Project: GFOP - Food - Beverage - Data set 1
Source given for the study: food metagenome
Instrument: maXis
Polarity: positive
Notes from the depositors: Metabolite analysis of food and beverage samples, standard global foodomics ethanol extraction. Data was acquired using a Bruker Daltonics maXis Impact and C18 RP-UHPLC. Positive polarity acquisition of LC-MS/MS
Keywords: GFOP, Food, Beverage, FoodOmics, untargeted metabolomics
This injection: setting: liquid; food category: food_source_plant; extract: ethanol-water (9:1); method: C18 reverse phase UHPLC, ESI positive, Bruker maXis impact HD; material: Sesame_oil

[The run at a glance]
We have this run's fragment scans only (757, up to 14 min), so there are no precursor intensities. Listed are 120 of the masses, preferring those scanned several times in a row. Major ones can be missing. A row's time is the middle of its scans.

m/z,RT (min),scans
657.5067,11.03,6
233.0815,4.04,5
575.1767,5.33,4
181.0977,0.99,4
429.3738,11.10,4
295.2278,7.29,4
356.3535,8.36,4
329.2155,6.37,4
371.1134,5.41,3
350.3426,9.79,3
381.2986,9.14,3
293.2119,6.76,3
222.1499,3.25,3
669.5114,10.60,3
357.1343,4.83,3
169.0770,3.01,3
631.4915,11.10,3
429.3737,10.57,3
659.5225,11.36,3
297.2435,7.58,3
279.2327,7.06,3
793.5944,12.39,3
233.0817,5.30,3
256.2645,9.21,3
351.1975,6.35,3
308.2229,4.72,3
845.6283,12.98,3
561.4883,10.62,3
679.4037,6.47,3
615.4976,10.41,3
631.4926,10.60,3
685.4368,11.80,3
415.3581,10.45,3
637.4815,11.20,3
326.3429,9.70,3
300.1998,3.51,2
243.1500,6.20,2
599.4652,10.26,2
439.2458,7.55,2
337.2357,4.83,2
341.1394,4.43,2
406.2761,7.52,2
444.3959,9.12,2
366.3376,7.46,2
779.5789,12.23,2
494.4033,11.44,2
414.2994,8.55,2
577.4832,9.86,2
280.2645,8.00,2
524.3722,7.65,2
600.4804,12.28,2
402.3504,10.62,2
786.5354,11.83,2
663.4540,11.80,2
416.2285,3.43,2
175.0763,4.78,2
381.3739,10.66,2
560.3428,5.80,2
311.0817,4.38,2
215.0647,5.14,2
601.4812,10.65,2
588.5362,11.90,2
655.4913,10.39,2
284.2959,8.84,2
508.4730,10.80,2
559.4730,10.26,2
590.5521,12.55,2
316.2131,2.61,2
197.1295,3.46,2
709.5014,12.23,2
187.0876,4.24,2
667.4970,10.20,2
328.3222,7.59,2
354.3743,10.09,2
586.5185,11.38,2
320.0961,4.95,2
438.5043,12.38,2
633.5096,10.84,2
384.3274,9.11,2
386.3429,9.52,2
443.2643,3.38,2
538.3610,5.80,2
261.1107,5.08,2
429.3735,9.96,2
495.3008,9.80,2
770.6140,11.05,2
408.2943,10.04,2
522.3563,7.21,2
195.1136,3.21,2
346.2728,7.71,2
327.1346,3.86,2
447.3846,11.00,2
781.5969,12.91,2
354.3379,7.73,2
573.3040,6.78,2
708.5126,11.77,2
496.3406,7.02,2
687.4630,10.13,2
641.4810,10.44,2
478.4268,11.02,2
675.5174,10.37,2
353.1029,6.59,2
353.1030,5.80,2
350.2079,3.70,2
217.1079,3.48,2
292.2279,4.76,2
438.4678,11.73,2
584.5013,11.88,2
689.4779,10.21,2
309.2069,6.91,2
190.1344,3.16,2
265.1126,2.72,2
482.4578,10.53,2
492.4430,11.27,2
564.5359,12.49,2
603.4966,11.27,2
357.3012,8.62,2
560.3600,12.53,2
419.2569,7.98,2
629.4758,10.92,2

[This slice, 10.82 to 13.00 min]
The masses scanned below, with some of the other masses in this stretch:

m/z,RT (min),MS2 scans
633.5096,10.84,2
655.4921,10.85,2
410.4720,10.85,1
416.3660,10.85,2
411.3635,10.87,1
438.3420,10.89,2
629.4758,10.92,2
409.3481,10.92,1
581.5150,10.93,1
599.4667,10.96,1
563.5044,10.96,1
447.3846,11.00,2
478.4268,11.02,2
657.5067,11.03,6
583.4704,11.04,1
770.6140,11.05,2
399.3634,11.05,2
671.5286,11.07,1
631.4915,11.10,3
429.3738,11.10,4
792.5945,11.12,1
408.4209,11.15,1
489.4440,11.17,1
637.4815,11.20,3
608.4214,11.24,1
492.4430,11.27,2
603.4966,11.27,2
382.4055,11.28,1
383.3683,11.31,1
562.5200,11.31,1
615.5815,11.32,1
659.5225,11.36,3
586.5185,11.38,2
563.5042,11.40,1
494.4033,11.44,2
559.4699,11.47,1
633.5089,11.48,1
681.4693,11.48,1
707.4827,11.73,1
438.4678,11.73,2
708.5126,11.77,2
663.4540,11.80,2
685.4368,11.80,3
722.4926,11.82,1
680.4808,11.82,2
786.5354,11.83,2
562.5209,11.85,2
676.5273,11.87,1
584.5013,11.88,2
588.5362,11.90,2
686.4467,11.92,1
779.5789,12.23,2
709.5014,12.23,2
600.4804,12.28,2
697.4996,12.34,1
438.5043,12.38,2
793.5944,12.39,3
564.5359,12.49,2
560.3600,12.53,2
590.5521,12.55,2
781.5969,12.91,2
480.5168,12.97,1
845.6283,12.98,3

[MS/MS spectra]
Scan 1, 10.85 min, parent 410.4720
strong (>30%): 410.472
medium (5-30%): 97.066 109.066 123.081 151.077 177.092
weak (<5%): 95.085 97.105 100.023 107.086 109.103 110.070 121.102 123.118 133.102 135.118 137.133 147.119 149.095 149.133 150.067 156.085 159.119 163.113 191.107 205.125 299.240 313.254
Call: Low-mass fragments fit 159.119 C12H15+, 135.118 C10H15+, 133.102 C10H13+, 123.118 C9H15+, 121.102 C9H13+, 109.066 C7H9O+, 107.086 C8H11+, 97.066 C6H9O+.

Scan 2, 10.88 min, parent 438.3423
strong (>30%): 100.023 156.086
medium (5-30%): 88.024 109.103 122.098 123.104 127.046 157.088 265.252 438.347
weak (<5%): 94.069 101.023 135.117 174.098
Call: Formula candidates: C26H48NO2S+, score 0.58. Top candidate: [M+H]+ of C26H47NO2S. Assuming C26H48NO2S+: assigned product ions: 156.086 C8H14NS+, 135.117 C10H15+, 122.098 C8H12N+, 109.103 C8H13+, 100.023 C4H6NS+.

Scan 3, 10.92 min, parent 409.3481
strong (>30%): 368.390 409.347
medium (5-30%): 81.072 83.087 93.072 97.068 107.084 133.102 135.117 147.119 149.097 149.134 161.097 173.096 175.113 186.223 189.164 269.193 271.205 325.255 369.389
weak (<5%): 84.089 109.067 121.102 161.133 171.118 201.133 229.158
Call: Ion formula probably C29H45O+.

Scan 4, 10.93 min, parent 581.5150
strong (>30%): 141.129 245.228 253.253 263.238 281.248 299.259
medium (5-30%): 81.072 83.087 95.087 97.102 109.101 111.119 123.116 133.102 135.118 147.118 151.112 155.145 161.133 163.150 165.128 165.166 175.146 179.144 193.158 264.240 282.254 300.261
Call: Best formula C36H68O5 as [M+H]+; not identified further.
Assigned peaks: 83.087 = C6H11+; 95.087 = C7H11+; 97.102 = C7H13+; 109.101 = C8H13+; 133.102 = C10H13+; 135.118 = C10H15+; 141.129 = C9H17O+; 147.118 = C11H15+; 151.112 = C10H15O+; 161.133 = C12H17+; 163.150 = C12H19+; 165.128 = C11H17O+; 165.166 = C12H21+; 179.144 = C12H19O+; 245.228 = C18H29+; 253.253 = C17H33O+; 263.238 = C18H31O+; 281.248 = C18H33O2+; 299.259 = C18H35O3+

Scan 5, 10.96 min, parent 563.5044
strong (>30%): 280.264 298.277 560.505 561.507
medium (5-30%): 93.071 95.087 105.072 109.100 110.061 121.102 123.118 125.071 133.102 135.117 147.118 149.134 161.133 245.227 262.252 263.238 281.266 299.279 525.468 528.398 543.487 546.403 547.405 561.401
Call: Low-mass fragments fit 161.133 C12H17+, 149.134 C11H17+, 147.118 C11H15+, 133.102 C10H13+, 123.118 C9H15+, 121.102 C9H13+, 95.087 C7H11+, 93.071 C7H9+.

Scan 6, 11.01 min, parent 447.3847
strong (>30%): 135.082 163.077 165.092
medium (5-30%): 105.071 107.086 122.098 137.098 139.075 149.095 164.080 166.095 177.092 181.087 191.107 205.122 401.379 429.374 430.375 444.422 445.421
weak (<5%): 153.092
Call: The ion is C29H51O3+. Likely class: Prenol lipids.
Assigned peaks: 105.071 = C8H9+; 107.086 = C8H11+; 135.082 = C9H11O+; 137.098 = C9H13O+; 139.075 = C8H11O2+; 153.092 = C9H13O2+; 163.077 = C10H11O2+; 165.092 = C10H13O2+; 177.092 = C11H13O2+; 181.087 = C10H13O3+; 191.107 = C12H15O2+; 401.379 = C28H49O+; 429.374 = C29H49O2+

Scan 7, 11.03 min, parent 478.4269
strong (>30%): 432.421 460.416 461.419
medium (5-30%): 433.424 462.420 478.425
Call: C30H56NO3+; most likely C30H55NO3 as [M+H]+. No structure assigned.
Assigned peaks: 432.421 = C29H54NO+; 460.416 = C30H54NO2+; 478.425 = precursor

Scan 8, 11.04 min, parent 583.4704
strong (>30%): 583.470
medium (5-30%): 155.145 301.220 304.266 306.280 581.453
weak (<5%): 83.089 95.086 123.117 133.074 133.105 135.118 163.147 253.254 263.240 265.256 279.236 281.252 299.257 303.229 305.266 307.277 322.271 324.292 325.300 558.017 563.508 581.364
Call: Low-mass fragments fit 135.118 C10H15+, 123.117 C9H15+, 95.086 C7H11+.

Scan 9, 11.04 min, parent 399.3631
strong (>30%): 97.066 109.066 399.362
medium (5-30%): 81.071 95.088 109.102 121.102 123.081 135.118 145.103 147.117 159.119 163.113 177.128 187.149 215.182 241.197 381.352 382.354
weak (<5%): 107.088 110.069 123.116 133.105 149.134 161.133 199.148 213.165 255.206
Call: [M+H]+ of C28H46O; best candidate, uncertain: campest-4-en-3-one, CC(C)C(C)CCC(C)C1CCC2C3CCC4=CC(=O)CCC4(C)C3CCC12C. Likely class: Steroids and steroid derivatives.
Ranked candidates for C28H46O [M+H]+: campest-4-en-3-one, CC(C)C(C)CCC(C)C1CCC2C3CCC4=CC(=O)CCC4(C)C3CCC12C (0.68); CCC(C)CCCC(C)C1CCC2C3CCC4=CC(=O)CCC4(C)C3CCC12C (0.03); not listed (0.29)
Assigned peaks: 81.071 = C6H9+; 97.066 = C6H9O+; 109.066 = C7H9O+; 109.102 = C8H13+; 121.102 = C9H13+; 123.081 = C8H11O+; 135.118 = C10H15+; 147.117 = C11H15+; 149.134 = C11H17+; 159.119 = C12H15+; 161.133 = C12H17+; 163.113 = C11H15O+; 177.128 = C12H17O+; 187.149 = C14H19+; 199.148 = C15H19+; 213.165 = C16H21+; 241.197 = C18H25+; 381.352 = C28H45+; 399.362 = precursor

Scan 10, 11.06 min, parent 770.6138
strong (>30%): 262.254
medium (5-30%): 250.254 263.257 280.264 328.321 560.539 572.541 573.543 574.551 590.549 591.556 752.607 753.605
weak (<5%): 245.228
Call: Lipid HexCer 38:2;O3 (C44H83NO9, [M+H]+); chains and positions are not fixed.
Assigned peaks: 245.228 = C18H29+; 250.254 = C17H32N+; 262.254 = C18H32N+; 280.264 = C18H34NO+; 328.321 = C20H42NO2+; 590.549 = C42H70O+•; 591.556 = C42H71O+; 752.607 = C44H82NO8+

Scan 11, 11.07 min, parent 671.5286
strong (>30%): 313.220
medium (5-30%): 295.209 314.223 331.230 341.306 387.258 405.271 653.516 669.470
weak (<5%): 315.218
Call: Ion formula probably C42H71O6+.
Assigned peaks: 295.209 = C21H27O+; 313.220 = C21H29O2+; 315.218 = C17H31O5+; 331.230 = C21H31O3+; 341.306 = C21H41O3+; 387.258 = C24H35O4+; 653.516 = C42H69O5+

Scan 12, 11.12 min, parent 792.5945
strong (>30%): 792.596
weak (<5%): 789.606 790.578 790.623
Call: Appears at about the same time as scan 10, and together they fit one molecule, C44H83NO9, as [M+H]+ there and [M+Na]+ here. From this scan alone: The ion is C46H83NO7P+. This scan alone may not settle the call.

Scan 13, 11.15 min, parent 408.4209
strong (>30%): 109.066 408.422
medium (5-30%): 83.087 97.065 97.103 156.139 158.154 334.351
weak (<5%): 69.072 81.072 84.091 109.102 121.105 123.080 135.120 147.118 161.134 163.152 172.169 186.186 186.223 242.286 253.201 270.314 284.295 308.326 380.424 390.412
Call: C27H54NO+; most likely C27H53NO as [M+H]+. No structure assigned.
Assigned peaks: 83.087 = C6H11+; 97.065 = C6H9O+; 109.066 = C7H9O+; 109.102 = C8H13+; 147.118 = C11H15+; 156.139 = C9H18NO+; 161.134 = C12H17+; 186.186 = C11H24NO+; 186.223 = C12H28N+; 242.286 = C16H36N+; 284.295 = C18H38NO+; 334.351 = C23H44N+; 390.412 = C27H52N+; 408.422 = precursor

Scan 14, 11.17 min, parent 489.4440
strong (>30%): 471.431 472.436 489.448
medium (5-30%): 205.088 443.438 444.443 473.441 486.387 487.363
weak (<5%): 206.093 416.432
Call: Ion formula probably C31H57N2O2+.
Assigned peaks: 443.438 = C30H55N2+; 471.431 = C31H55N2O+; 489.448 = precursor

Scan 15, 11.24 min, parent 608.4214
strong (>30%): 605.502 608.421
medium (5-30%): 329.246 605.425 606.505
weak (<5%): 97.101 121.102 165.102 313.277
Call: Ion formula probably C36H60NNaO3P+. Another ion of the same compound would help confirm this.

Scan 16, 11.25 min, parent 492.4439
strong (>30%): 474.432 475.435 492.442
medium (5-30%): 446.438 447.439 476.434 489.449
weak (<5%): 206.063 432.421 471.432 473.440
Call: C31H58NO3+; most likely C31H57NO3 as [M+H]+. No structure assigned.
Assigned peaks: 432.421 = C29H54NO+; 446.438 = C30H56NO+; 474.432 = C31H56NO2+; 492.442 = precursor

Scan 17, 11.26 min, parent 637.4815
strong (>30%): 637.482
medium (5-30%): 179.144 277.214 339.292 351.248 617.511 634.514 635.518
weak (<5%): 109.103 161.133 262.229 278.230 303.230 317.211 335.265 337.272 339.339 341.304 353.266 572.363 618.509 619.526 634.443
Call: Ion formula probably C39H66NaO5+. This scan alone may not settle the call.

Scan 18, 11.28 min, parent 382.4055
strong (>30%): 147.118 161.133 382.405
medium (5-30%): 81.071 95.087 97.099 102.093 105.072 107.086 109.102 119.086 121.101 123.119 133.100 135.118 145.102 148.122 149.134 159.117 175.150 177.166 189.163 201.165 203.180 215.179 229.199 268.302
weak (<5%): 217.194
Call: Formula candidates: C25H52NO+, score 0.78. Top candidate: [M+H]+ of C25H51NO. Assuming C25H52NO+: assigned product ions: 268.302 C18H38N+, 149.134 C11H17+, 135.118 C10H15+, 123.119 C9H15+, 109.102 C8H13+, 107.086 C8H11+, 95.087 C7H11+, 81.071 C6H9+.

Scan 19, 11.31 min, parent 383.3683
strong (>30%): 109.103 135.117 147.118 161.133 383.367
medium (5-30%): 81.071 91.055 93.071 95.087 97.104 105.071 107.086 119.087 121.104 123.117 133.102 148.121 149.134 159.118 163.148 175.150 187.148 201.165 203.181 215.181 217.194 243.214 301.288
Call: The ion is C28H47+. Likely class: Steroids and steroid derivatives.
Ranked candidates: Campesterol, CC(C)C(C)CCC(C)C1CCC2C3CC=C4CC(O)CCC4(C)C3CCC12C as [M+H-H2O]+ (0.26); 6alpha-hydroxycampestanol, CC(C)C(C)CCC(C)C1CCC2C3CC(O)C4CC(O)CCC4(C)C3CCC12C as [M+H-2H2O]+ (0.04); not listed (0.70)
Assigned peaks: 81.071 = C6H9+; 91.055 = C7H7+; 93.071 = C7H9+; 95.087 = C7H11+; 105.071 = C8H9+; 107.086 = C8H11+; 109.103 = C8H13+; 119.087 = C9H11+; 123.117 = C9H15+; 133.102 = C10H13+; 147.118 = C11H15+; 149.134 = C11H17+; 159.118 = C12H15+; 161.133 = C12H17+; 175.150 = C13H19+; 201.165 = C15H21+; 203.181 = C15H23+; 215.181 = C16H23+; 243.214 = C18H27+; 383.367 = precursor

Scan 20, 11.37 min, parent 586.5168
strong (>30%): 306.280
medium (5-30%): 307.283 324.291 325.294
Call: C38H68NO3+; most likely C38H67NO3 as [M+H]+. No structure assigned.
Ranked candidates for C38H67NO3 [M+H]+: CCCCCC=CCC=CCCCCCCCC(=O)NCCOC(=O)CCCCCCCC=CCC=CCCCCC (in silico) (0.18); CCCCCC=CCC=CCCCCCCCC(=O)N(CCO)C(=O)CCCCCCCC=CCC=CCCCCC (0.04); not listed (0.78)
Assigned peaks: 306.280 = C20H36NO+; 324.291 = C20H38NO2+

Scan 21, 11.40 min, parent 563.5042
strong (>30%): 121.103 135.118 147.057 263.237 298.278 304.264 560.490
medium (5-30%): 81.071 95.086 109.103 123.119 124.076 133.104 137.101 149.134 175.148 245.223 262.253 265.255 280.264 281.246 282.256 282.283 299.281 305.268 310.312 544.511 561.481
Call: Low-mass fragments fit 149.134 C11H17+, 135.118 C10H15+, 121.103 C9H13+, 95.086 C7H11+, 81.071 C6H9+.

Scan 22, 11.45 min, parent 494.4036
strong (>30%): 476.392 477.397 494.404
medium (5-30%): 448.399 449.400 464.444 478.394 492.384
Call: Precursor loses CH2O2 to 448.399. Formula candidates: C33H52NO2+, score 0.75. Assuming C33H52NO2+: assigned product ions: 476.392 C33H50NO+, 448.399 C32H50N+.

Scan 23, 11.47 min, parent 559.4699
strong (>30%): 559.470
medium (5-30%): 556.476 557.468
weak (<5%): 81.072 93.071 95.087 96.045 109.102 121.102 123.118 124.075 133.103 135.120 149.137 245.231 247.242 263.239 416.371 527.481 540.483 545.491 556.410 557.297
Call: Low-mass fragments fit 133.103 C10H13+, 123.118 C9H15+, 121.102 C9H13+, 109.102 C8H13+, 93.071 C7H9+.

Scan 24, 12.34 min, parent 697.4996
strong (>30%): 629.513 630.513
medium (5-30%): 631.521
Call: Likely inorganic or metal-containing ion.

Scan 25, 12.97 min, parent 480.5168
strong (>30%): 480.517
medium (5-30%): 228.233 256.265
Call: Ion formula probably C32H66NO+.
Ranked candidates for C32H65NO [M+H]+: N-octadecyltetradecanamide, CCCCCCCCCCCCCCCCCCNC(=O)CCCCCCCCCCCCC (0.21); N-hexadecylhexadecanamide, CCCCCCCCCCCCCCCCNC(=O)CCCCCCCCCCCCCCC (0.09); not listed (0.70)
Assigned peaks: 228.233 = C14H30NO+; 256.265 = C16H34NO+; 480.517 = precursor

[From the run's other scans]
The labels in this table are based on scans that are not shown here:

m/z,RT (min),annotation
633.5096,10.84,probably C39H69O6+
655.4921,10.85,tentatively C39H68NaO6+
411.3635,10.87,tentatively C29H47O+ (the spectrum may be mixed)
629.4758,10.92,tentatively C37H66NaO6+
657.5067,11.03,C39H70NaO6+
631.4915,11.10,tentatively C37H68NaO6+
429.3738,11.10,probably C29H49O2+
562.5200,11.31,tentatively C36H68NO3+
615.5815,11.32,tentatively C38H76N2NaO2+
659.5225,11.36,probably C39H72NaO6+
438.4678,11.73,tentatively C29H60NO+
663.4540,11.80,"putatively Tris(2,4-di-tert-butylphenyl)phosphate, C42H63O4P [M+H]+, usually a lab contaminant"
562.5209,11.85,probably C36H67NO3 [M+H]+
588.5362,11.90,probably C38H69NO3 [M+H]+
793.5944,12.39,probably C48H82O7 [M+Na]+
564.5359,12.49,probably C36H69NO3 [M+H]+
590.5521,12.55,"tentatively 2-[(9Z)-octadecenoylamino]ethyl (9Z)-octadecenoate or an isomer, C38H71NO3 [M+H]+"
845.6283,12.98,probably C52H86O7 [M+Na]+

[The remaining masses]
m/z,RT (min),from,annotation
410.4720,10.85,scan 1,unassigned
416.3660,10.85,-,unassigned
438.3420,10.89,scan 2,unassigned
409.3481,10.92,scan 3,tentatively C29H45O+
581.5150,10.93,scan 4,probably C36H68O5 [M+H]+
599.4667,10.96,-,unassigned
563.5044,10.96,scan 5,unassigned
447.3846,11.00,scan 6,C29H51O3+
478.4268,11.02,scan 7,probably C30H55NO3 [M+H]+
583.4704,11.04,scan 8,unassigned
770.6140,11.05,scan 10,"HexCer 38:2;O3, C44H83NO9 [M+H]+"
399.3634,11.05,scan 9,"tentatively campest-4-en-3-one, C28H46O [M+H]+"
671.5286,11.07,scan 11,tentatively C42H71O6+
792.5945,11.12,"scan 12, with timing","probably C46H83NO7P+, though it may just be [M+Na]+ of the molecule that gives 770.6140 (HexCer 38:2;O3)"
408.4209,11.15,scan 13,probably C27H53NO [M+H]+
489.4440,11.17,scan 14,tentatively C31H57N2O2+
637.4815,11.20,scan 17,tentatively C39H66NaO5+
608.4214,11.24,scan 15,tentatively C36H60NNaO3P+
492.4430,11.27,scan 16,probably C31H57NO3 [M+H]+
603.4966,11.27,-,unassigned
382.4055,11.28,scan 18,unassigned
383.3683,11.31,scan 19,C28H47+
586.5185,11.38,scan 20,probably C38H67NO3 [M+H]+
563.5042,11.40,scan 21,unassigned
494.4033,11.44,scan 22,unassigned
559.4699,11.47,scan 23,unassigned
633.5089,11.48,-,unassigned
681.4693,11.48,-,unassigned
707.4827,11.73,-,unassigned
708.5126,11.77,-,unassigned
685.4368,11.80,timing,"probably [M+Na]+ of the molecule that gives 663.4540 (putatively Tris(2,4-di-tert-butylphenyl)phosphate), usually a lab contaminant"
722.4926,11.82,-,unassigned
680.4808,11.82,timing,"probably [M+NH4]+ of the molecule that gives 663.4540 (putatively Tris(2,4-di-tert-butylphenyl)phosphate), usually a lab contaminant"
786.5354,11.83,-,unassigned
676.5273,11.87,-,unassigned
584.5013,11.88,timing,probably [M+Na]+ of the molecule that gives 562.5209 (C36H67NO3)
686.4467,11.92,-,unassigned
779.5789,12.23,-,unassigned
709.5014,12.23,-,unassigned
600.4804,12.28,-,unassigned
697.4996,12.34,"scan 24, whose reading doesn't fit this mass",unassigned
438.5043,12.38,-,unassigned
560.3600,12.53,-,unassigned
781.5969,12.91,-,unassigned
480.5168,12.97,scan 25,tentatively C32H66NO+

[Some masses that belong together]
- At 11.80 min, 3 masses probably come from one molecule, putatively Tris(2,4-di-tert-butylphenyl)phosphate (C42H63O4P), usually a lab contaminant: 663.4540 [M+H]+, 685.4368 [M+Na]+ and 680.4808 [M+NH4]+.
- At 11.85 min, 2 masses probably come from one molecule, C36H67NO3: 562.5209 [M+H]+ and 584.5013 [M+Na]+.